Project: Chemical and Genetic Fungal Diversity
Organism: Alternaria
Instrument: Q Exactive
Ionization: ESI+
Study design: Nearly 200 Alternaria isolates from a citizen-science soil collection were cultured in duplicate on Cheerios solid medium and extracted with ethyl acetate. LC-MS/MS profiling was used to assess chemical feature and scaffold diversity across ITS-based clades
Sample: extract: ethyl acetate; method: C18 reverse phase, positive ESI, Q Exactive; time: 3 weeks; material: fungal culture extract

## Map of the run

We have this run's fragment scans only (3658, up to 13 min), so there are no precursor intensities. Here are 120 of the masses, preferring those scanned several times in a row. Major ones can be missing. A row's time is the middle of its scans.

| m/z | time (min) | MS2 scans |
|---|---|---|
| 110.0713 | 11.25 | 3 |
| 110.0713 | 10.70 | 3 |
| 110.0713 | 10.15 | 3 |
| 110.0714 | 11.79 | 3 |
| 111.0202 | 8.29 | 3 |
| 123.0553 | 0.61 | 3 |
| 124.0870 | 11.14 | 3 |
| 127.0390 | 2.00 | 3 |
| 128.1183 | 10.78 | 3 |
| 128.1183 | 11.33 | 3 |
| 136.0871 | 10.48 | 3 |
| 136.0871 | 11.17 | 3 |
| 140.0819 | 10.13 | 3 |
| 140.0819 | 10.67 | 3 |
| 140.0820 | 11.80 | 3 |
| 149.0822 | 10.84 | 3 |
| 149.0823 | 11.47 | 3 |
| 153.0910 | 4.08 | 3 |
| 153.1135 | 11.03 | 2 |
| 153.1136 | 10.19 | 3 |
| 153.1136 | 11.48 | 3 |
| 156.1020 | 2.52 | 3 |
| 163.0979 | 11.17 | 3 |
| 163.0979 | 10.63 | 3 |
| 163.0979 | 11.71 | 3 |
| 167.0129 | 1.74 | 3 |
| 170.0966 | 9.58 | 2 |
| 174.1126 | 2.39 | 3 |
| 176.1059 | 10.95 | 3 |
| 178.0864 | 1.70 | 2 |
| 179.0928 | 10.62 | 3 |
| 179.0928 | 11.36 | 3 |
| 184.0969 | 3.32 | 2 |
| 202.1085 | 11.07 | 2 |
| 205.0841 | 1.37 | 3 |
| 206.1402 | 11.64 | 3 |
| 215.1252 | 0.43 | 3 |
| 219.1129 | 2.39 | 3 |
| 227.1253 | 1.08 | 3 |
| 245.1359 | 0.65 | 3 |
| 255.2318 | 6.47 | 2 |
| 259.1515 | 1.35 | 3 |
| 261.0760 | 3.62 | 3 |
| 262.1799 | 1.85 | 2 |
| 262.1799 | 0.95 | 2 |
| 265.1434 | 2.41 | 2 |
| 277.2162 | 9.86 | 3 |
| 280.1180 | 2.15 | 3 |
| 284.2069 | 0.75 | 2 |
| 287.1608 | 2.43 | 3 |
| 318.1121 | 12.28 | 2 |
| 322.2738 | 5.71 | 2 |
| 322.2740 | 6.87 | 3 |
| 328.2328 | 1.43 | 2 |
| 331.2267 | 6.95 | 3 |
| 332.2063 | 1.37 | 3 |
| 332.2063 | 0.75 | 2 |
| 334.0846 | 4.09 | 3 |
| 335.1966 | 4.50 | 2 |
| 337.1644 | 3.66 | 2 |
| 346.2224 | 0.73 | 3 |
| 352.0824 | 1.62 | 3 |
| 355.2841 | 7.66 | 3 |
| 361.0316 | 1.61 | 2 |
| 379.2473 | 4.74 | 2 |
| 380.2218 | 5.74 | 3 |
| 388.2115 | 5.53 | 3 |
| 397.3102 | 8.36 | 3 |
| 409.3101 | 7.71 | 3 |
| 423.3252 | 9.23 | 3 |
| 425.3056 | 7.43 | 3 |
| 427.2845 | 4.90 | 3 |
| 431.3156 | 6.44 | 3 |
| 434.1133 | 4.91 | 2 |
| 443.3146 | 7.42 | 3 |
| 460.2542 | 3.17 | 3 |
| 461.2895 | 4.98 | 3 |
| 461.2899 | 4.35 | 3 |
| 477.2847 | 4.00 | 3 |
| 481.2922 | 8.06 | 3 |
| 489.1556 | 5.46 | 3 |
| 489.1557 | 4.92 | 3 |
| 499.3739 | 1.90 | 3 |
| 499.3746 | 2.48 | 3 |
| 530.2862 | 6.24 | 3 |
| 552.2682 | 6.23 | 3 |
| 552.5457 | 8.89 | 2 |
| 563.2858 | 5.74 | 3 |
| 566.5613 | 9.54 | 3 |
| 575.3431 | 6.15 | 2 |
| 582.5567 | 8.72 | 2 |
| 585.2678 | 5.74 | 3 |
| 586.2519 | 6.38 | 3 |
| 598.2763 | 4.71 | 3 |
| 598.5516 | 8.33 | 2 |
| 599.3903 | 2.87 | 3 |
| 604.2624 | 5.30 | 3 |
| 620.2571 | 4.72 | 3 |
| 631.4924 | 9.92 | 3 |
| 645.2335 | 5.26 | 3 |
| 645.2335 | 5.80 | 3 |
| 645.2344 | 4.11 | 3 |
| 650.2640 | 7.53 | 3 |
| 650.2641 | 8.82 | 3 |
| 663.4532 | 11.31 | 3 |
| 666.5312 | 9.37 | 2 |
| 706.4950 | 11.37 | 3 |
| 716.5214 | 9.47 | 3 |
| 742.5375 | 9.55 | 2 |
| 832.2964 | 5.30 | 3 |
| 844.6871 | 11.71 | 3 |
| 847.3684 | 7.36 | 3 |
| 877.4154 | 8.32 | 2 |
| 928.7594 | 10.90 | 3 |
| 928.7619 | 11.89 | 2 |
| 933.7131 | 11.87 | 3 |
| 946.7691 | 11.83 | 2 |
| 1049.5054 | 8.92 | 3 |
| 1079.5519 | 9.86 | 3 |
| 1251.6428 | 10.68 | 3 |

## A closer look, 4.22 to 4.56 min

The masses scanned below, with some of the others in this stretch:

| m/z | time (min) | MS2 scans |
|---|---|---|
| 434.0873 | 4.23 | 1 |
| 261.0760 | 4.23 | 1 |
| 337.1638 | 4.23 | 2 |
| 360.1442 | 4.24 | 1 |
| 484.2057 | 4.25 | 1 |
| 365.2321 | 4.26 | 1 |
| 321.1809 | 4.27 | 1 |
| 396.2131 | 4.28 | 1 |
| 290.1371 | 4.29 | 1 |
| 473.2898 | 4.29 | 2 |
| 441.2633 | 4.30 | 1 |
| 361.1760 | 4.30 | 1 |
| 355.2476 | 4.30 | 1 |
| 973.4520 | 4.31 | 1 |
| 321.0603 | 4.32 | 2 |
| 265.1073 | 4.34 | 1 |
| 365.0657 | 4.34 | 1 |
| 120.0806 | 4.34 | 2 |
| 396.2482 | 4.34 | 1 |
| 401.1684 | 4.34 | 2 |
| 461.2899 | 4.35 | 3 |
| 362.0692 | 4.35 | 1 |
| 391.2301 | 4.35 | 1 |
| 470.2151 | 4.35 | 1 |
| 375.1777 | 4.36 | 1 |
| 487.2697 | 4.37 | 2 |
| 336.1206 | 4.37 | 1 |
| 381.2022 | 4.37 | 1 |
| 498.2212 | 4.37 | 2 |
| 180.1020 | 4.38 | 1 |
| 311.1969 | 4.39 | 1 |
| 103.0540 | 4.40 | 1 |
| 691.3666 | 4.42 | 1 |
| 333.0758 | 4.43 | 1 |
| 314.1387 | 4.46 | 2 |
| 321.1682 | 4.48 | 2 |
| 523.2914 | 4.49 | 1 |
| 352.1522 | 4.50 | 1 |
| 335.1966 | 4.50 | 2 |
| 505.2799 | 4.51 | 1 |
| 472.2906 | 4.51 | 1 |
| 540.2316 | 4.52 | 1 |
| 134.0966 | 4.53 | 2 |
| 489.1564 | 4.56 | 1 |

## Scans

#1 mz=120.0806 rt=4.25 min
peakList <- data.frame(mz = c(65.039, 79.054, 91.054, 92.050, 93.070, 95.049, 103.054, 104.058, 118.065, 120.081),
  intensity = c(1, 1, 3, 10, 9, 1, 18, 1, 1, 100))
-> The ion is C8H10N+.
Peaks: 120.081 C8H10N+ (precursor); 103.054 C8H7+ loss of NH3; 93.070 C7H9+ loss of HCN; 92.050 C6H6N+ loss of C2H4; 91.054 C7H7+ loss of CH3N; 65.039 C5H5+ loss of C3H5N

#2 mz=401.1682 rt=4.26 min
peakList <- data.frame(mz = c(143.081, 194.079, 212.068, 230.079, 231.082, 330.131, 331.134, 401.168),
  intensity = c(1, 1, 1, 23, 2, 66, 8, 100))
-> Ion C19H26N2NaO6+, likely [M+Na]+ of C19H26N2O6; structure open. Class: Peptidomimetics.
Peaks: 401.168 C19H26N2NaO6+ (precursor); 330.131 C16H21NNaO5+ loss of C3H5NO; 230.079 C11H13NNaO3+
Possible structures for C19H26N2O6 [M+Na]+ (probability): CC(=O)NC(Cc1ccccc1)C(=O)OC(C(=O)NC(C)C(=O)O)C(C)C (in silico) 12%; not listed 88%

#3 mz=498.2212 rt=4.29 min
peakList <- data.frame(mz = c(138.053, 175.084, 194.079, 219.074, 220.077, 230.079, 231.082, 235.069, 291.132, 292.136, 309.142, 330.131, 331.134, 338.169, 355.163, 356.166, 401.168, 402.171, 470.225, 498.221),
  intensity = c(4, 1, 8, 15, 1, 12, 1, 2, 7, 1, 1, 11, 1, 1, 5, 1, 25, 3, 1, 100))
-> Tentative composition C24H33N3NaO7+.
Peaks: 498.221 C24H33N3NaO7+ (precursor); 401.168 C19H26N2NaO6+ loss of C5H7NO; 355.163 C18H24N2NaO4+; 330.131 C16H21NNaO5+; 291.132 C13H20N2NaO4+; 235.069 C9H12N2NaO4+; 230.079 C11H13NNaO3+; 219.074 C9H12N2NaO3+; 194.079 C8H13NNaO3+; 138.053 C5H9NNaO2+

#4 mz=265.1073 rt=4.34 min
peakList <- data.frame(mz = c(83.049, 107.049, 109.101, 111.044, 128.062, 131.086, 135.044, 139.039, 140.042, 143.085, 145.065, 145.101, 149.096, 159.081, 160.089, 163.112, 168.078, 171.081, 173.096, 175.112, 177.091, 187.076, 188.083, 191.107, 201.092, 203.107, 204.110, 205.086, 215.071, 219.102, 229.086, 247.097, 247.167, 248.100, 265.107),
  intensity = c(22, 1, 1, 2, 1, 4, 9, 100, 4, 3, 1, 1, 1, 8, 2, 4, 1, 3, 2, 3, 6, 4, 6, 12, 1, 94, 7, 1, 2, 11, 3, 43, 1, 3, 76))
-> The ion is C14H17O5+.
Peaks: 265.107 C14H17O5+ (precursor); 247.097 C14H15O4+ loss of H2O; 219.102 C13H15O3+ loss of CH2O2; 203.107 C13H15O2+ loss of CH2O3; 191.107 C12H15O2+ loss of C2H2O3; 177.091 C11H13O2+ loss of C3H4O3; 159.081 C11H11O+; 139.039 C7H7O3+; 135.044 C8H7O2+; 131.086 C10H11+; 83.049 C5H7O+

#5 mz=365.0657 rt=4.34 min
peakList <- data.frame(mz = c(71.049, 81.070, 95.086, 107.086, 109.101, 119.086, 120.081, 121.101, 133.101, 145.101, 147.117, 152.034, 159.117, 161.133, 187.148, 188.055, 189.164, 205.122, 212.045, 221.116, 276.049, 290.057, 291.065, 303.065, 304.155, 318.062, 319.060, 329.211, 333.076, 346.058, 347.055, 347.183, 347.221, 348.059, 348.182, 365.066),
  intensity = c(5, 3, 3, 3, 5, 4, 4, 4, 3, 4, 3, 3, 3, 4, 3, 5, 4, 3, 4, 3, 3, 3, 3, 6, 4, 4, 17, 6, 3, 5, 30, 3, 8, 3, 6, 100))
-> Formula candidates: C12H19N2O7P2+ 0.09. Precursor loses H2O to 347.055, CH2O2 to 319.060. By mass alone: 161.133 C12H17+, 159.117 C12H15+, 147.117 C11H15+, 145.101 C11H13+, 133.101 C10H13+, 121.101 C9H13+, 120.081 C8H10N+, 119.086 C9H11+, 109.101 C8H13+, 107.086 C8H11+, 95.086 C7H11+, 81.070 C6H9+, 71.049 C4H7O+.

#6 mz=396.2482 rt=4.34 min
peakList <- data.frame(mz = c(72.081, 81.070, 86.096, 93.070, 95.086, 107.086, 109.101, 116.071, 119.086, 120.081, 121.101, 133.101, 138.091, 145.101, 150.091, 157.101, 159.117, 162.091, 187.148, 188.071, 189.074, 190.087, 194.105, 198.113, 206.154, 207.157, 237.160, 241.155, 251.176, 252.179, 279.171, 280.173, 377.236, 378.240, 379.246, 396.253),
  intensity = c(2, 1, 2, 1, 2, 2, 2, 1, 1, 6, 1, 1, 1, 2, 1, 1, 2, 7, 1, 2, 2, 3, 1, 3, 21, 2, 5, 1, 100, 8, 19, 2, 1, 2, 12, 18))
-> Tentative composition C20H34N3O5+.
Peaks: 396.253 C20H34N3O5+ (precursor); 379.246 C20H33N3O4+•; 279.171 C15H23N2O3+; 251.176 C14H23N2O2+; 237.160 C13H21N2O2+; 206.154 C13H20NO+; 162.091 C10H12NO+; 120.081 C8H10N+

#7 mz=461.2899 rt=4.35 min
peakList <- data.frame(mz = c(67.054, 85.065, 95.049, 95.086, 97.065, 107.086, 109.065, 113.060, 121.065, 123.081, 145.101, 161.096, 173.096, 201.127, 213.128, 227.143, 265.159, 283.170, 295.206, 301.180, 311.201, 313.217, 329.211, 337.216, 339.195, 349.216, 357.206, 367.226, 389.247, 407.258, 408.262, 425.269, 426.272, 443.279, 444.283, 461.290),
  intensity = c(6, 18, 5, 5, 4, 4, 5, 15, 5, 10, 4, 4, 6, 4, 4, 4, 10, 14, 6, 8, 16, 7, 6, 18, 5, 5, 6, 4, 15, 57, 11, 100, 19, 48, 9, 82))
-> The ion is C27H41O6+.
Peaks: 461.290 C27H41O6+ (precursor); 443.279 C27H39O5+ loss of H2O; 425.269 C27H37O4+ loss of 2 H2O; 407.258 C27H35O3+ loss of 3 H2O; 389.247 C27H33O2+; 367.226 C24H31O3+; 357.206 C22H29O4+; 349.216 C24H29O2+; 329.211 C21H29O3+; 313.217 C21H29O2+; 311.201 C21H27O2+; 301.180 C19H25O3+; 295.206 C21H27O+; 283.170 C19H23O2+; 213.128 C15H17O+; 173.096 C12H13O+; 161.096 C11H13O+; 145.101 C11H13+; 123.081 C8H11O+; 121.065 C8H9O+; 113.060 C6H9O2+; 109.065 C7H9O+; 107.086 C8H11+; 97.065 C6H9O+; 95.086 C7H11+; 95.049 C6H7O+; 85.065 C5H9O+; 67.054 C5H7+

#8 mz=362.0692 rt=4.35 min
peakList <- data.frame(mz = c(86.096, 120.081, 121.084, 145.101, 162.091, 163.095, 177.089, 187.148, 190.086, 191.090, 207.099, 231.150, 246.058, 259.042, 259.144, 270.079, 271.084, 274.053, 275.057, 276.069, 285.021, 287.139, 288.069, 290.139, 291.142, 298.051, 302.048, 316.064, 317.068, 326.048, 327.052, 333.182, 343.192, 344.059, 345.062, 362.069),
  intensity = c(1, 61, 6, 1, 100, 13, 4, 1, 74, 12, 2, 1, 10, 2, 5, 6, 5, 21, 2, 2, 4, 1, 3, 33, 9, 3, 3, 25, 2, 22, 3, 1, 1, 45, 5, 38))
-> Reads as metal adduct ion.

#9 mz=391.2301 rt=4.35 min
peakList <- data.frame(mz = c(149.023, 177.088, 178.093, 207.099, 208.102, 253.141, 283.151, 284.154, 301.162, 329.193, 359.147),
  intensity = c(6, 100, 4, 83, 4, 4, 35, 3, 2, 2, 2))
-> Hexa(methoxymethyl)melamine, C15H30N6O6, [M+H]+, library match (level 2). SMILES C(OC)N(COC)c1nc(N(COC)COC)nc(N(COC)COC)n1.
Peaks: 329.193 C13H25N6O4+ loss of C2H6O2; 301.162 C11H21N6O4+ loss of C4H10O2; 207.099 C8H11N6O+; 177.088 C7H9N6+

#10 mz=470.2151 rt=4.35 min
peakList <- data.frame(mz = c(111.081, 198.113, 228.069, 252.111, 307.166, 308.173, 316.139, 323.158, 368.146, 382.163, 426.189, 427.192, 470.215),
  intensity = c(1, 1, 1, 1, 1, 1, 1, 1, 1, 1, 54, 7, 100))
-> Ion C24H33NNaO7+, likely [M+Na]+ of C24H33NO7; structure open.
Peaks: 470.215 C24H33NNaO7+ (precursor); 426.189 C22H29NNaO6+ loss of C2H4O

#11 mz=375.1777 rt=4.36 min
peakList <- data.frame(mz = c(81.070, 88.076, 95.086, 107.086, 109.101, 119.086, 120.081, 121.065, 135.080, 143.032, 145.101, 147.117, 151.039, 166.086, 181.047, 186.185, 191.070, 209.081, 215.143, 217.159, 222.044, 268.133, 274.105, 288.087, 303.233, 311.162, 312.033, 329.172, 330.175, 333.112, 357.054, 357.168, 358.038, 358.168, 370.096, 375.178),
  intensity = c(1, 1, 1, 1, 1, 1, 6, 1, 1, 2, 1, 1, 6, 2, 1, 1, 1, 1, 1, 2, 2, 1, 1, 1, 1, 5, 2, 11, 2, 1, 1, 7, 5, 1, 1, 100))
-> Precursor loses H2O to 357.168, CH2O2 to 329.172, CH2O2 + H2O to 311.162. By mass alone: 147.117 C11H15+, 145.101 C11H13+, 135.080 C9H11O+, 121.065 C8H9O+, 120.081 C8H10N+, 119.086 C9H11+, 109.101 C8H13+, 107.086 C8H11+, 95.086 C7H11+, 88.076 C4H10NO+, 81.070 C6H9+. Possible markers: 120.081 (phenylalanine immonium).

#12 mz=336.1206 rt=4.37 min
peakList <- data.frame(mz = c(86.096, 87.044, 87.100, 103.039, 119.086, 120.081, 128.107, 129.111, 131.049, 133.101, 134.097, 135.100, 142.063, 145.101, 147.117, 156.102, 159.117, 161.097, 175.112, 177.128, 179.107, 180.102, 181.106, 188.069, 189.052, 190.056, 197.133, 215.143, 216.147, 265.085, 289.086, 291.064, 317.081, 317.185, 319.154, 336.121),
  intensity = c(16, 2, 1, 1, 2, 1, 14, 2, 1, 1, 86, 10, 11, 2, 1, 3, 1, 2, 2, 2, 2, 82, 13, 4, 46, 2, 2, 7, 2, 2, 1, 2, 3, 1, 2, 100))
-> Ion C18H19NNaO4+, likely [M+Na]+ of C18H19NO4; structure open. This ion alone may not settle the call.
Peaks: 336.121 C18H19NNaO4+ (precursor); 215.143 C15H19O+; 189.052 C9H10NaO3+; 188.069 C9H11NNaO2+; 180.102 C10H14NO2+; 142.063 C8H9NNa+; 134.097 C9H12N+; 128.107 C7H14NO+; 86.096 C5H12N+

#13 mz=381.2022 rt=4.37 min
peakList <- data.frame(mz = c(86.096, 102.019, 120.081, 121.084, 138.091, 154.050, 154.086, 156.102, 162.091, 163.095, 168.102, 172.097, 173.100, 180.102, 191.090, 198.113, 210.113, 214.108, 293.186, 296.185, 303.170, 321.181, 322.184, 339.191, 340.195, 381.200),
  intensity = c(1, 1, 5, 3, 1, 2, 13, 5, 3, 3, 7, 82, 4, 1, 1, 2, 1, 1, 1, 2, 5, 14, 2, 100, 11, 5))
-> Tentative composition C19H29N2O6+.
Peaks: 381.200 C19H29N2O6+ (precursor); 339.191 C17H27N2O5+ loss of C2H2O; 321.181 C17H25N2O4+ loss of C2H4O2; 303.170 C17H23N2O3+ loss of C2H6O3; 172.097 C8H14NO3+; 168.102 C9H14NO2+; 156.102 C8H14NO2+; 154.086 C8H12NO2+; 120.081 C8H10N+

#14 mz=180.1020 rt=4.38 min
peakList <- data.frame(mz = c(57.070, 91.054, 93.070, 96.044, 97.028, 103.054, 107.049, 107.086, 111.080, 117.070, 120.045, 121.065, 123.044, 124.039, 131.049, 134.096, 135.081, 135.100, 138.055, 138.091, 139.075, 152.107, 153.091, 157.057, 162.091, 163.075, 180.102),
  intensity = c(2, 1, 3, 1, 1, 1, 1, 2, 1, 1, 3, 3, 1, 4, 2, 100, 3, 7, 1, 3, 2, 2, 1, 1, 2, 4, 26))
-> The ion is C10H14NO2+. Class: Carboxylic acids and derivatives. Possibly formed in the source.
Peaks: 180.102 C10H14NO2+ (precursor); 134.096 C9H12N+ loss of CH2O2

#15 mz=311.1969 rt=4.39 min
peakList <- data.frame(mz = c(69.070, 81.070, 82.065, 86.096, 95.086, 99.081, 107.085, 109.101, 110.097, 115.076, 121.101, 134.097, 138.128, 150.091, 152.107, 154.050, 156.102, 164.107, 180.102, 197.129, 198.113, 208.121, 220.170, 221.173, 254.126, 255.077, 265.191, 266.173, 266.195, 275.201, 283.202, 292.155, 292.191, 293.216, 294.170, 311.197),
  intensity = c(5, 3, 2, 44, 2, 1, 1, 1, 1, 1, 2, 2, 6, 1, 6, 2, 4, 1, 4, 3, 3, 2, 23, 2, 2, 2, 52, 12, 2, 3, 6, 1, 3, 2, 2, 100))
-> Tentative composition C16H27N2O4+. This scan alone may not settle the call.
Peaks: 311.197 C16H27N2O4+ (precursor); 283.202 C15H27N2O3+ loss of CO; 265.191 C15H25N2O2+ loss of CH2O2; 220.170 C14H22NO+ loss of C2H5NO3; 198.113 C10H16NO3+; 197.129 C10H17N2O2+; 180.102 C10H14NO2+; 156.102 C8H14NO2+; 154.050 C7H8NO3+; 152.107 C9H14NO+; 138.128 C9H16N+; 86.096 C5H12N+; 81.070 C6H9+; 69.070 C5H9+

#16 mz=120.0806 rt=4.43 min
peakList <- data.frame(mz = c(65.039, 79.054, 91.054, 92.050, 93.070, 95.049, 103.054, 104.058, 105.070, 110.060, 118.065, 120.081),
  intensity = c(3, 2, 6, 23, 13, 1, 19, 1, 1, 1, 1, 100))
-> The ion is C8H10N+.
Peaks: 120.081 C8H10N+ (precursor); 103.054 C8H7+ loss of NH3; 93.070 C7H9+ loss of HCN; 92.050 C6H6N+ loss of C2H4; 91.054 C7H7+ loss of CH3N; 79.054 C6H7+ loss of C2H3N; 65.039 C5H5+ loss of C3H5N

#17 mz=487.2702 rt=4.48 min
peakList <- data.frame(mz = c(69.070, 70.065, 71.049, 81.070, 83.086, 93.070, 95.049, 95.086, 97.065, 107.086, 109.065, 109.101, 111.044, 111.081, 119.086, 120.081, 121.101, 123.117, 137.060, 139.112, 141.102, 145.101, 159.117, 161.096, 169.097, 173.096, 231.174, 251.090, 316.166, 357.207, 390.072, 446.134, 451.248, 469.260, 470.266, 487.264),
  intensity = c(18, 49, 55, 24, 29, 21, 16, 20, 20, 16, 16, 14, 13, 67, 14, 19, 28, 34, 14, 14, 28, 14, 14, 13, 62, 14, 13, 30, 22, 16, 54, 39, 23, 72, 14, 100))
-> Formula candidates: C29H35N4O3+ 0.51. The first would be C29H34N4O3 as [M+H]+. Assuming C29H35N4O3+: fragment formulas: 469.260 C29H33N4O2+, 451.248 C29H31N4O+, 357.207 C23H25N4+, 316.166 C17H22N3O3+, 231.174 C16H23O+, 173.096 C12H13O+, 169.097 C8H13N2O2+, 161.096 C11H13O+, 159.117 C12H15+, 145.101 C11H13+, 141.102 C7H13N2O+, 139.112 C9H15O+, 137.060 C8H9O2+, 123.117 C9H15+, 121.101 C9H13+, 120.081 C8H10N+, 119.086 C9H11+, 111.081 C7H11O+, 111.044 C6H7O2+, 109.101 C8H13+, 109.065 C7H9O+, 107.086 C8H11+, 97.065 C6H9O+, 95.086 C7H11+, 95.049 C6H7O+, 93.070 C7H9+, 83.086 C6H11+, 81.070 C6H9+, 71.049 C4H7O+, 70.065 C4H8N+, 69.070 C5H9+. Precursor loses H2O to 469.260, 2 H2O to 451.248.

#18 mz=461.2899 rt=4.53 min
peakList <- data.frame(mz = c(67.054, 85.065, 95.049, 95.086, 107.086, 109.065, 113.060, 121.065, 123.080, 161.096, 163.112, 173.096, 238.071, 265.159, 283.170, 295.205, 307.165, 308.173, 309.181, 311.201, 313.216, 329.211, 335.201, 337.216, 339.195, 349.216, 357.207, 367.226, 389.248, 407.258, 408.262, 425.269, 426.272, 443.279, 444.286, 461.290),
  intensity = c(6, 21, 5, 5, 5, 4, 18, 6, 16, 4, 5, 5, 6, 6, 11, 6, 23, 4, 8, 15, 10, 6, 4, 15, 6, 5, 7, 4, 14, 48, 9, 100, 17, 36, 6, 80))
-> Ion C27H41O6+, likely [M+H]+ of C27H40O6; structure open.
Peaks: 461.290 C27H41O6+ (precursor); 443.279 C27H39O5+ loss of H2O; 425.269 C27H37O4+ loss of 2 H2O; 407.258 C27H35O3+ loss of 3 H2O; 389.248 C27H33O2+; 367.226 C24H31O3+; 357.207 C22H29O4+; 349.216 C24H29O2+; 329.211 C21H29O3+; 313.216 C21H29O2+; 311.201 C21H27O2+; 295.205 C21H27O+; 283.170 C19H23O2+; 173.096 C12H13O+; 163.112 C11H15O+; 123.080 C8H11O+; 121.065 C8H9O+; 113.060 C6H9O2+; 109.065 C7H9O+; 107.086 C8H11+; 95.086 C7H11+; 95.049 C6H7O+; 85.065 C5H9O+; 67.054 C5H7+

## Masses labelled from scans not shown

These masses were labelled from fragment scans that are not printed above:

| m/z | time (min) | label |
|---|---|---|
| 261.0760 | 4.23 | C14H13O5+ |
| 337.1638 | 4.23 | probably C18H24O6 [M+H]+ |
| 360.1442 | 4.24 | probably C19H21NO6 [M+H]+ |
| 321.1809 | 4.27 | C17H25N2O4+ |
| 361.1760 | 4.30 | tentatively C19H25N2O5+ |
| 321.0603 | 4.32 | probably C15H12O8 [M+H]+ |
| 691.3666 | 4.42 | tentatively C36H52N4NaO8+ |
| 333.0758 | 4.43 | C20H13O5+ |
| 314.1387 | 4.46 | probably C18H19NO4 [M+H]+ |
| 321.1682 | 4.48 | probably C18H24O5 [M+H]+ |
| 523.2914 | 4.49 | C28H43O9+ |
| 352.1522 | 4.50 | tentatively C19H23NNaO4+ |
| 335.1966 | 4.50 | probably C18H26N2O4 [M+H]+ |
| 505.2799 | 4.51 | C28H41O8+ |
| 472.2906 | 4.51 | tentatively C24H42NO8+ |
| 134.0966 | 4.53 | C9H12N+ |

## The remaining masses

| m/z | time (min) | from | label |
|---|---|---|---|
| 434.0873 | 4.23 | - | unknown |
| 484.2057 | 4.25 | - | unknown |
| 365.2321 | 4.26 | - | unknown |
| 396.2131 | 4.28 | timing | probably [M+NH4]+ of the molecule that gives 401.1684 (C19H26N2O6) |
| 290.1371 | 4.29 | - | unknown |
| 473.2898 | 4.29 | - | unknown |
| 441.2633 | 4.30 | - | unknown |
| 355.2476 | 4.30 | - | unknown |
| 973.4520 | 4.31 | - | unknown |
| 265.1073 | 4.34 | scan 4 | C14H17O5+ |
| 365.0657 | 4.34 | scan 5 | unknown |
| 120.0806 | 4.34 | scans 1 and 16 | C8H10N+ |
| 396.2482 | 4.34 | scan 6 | tentatively C20H34N3O5+ |
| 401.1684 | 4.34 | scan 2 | probably C19H26N2O6 [M+Na]+ |
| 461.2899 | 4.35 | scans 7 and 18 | probably C27H40O6 [M+H]+ |
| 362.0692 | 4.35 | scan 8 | probably a metal adduct ion |
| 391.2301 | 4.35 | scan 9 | putatively Hexa(methoxymethyl)melamine, C15H30N6O6 [M+H]+, usually a lab contaminant |
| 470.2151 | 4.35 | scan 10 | probably C24H33NO7 [M+Na]+ |
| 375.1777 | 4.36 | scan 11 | unknown |
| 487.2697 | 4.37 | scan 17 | unknown |
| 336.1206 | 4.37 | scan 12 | probably C18H19NO4 [M+Na]+ |
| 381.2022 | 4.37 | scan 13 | tentatively C19H29N2O6+ |
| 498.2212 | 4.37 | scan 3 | tentatively C24H33N3NaO7+ |
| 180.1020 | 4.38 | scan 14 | C10H14NO2+ |
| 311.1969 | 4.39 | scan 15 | tentatively C16H27N2O4+ |
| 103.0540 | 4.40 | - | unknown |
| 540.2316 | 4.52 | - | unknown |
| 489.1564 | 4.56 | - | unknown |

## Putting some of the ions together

- At 4.34 min, 2 masses probably come from one molecule, C19H26N2O6: 401.1684 [M+Na]+ and 396.2131 [M+NH4]+.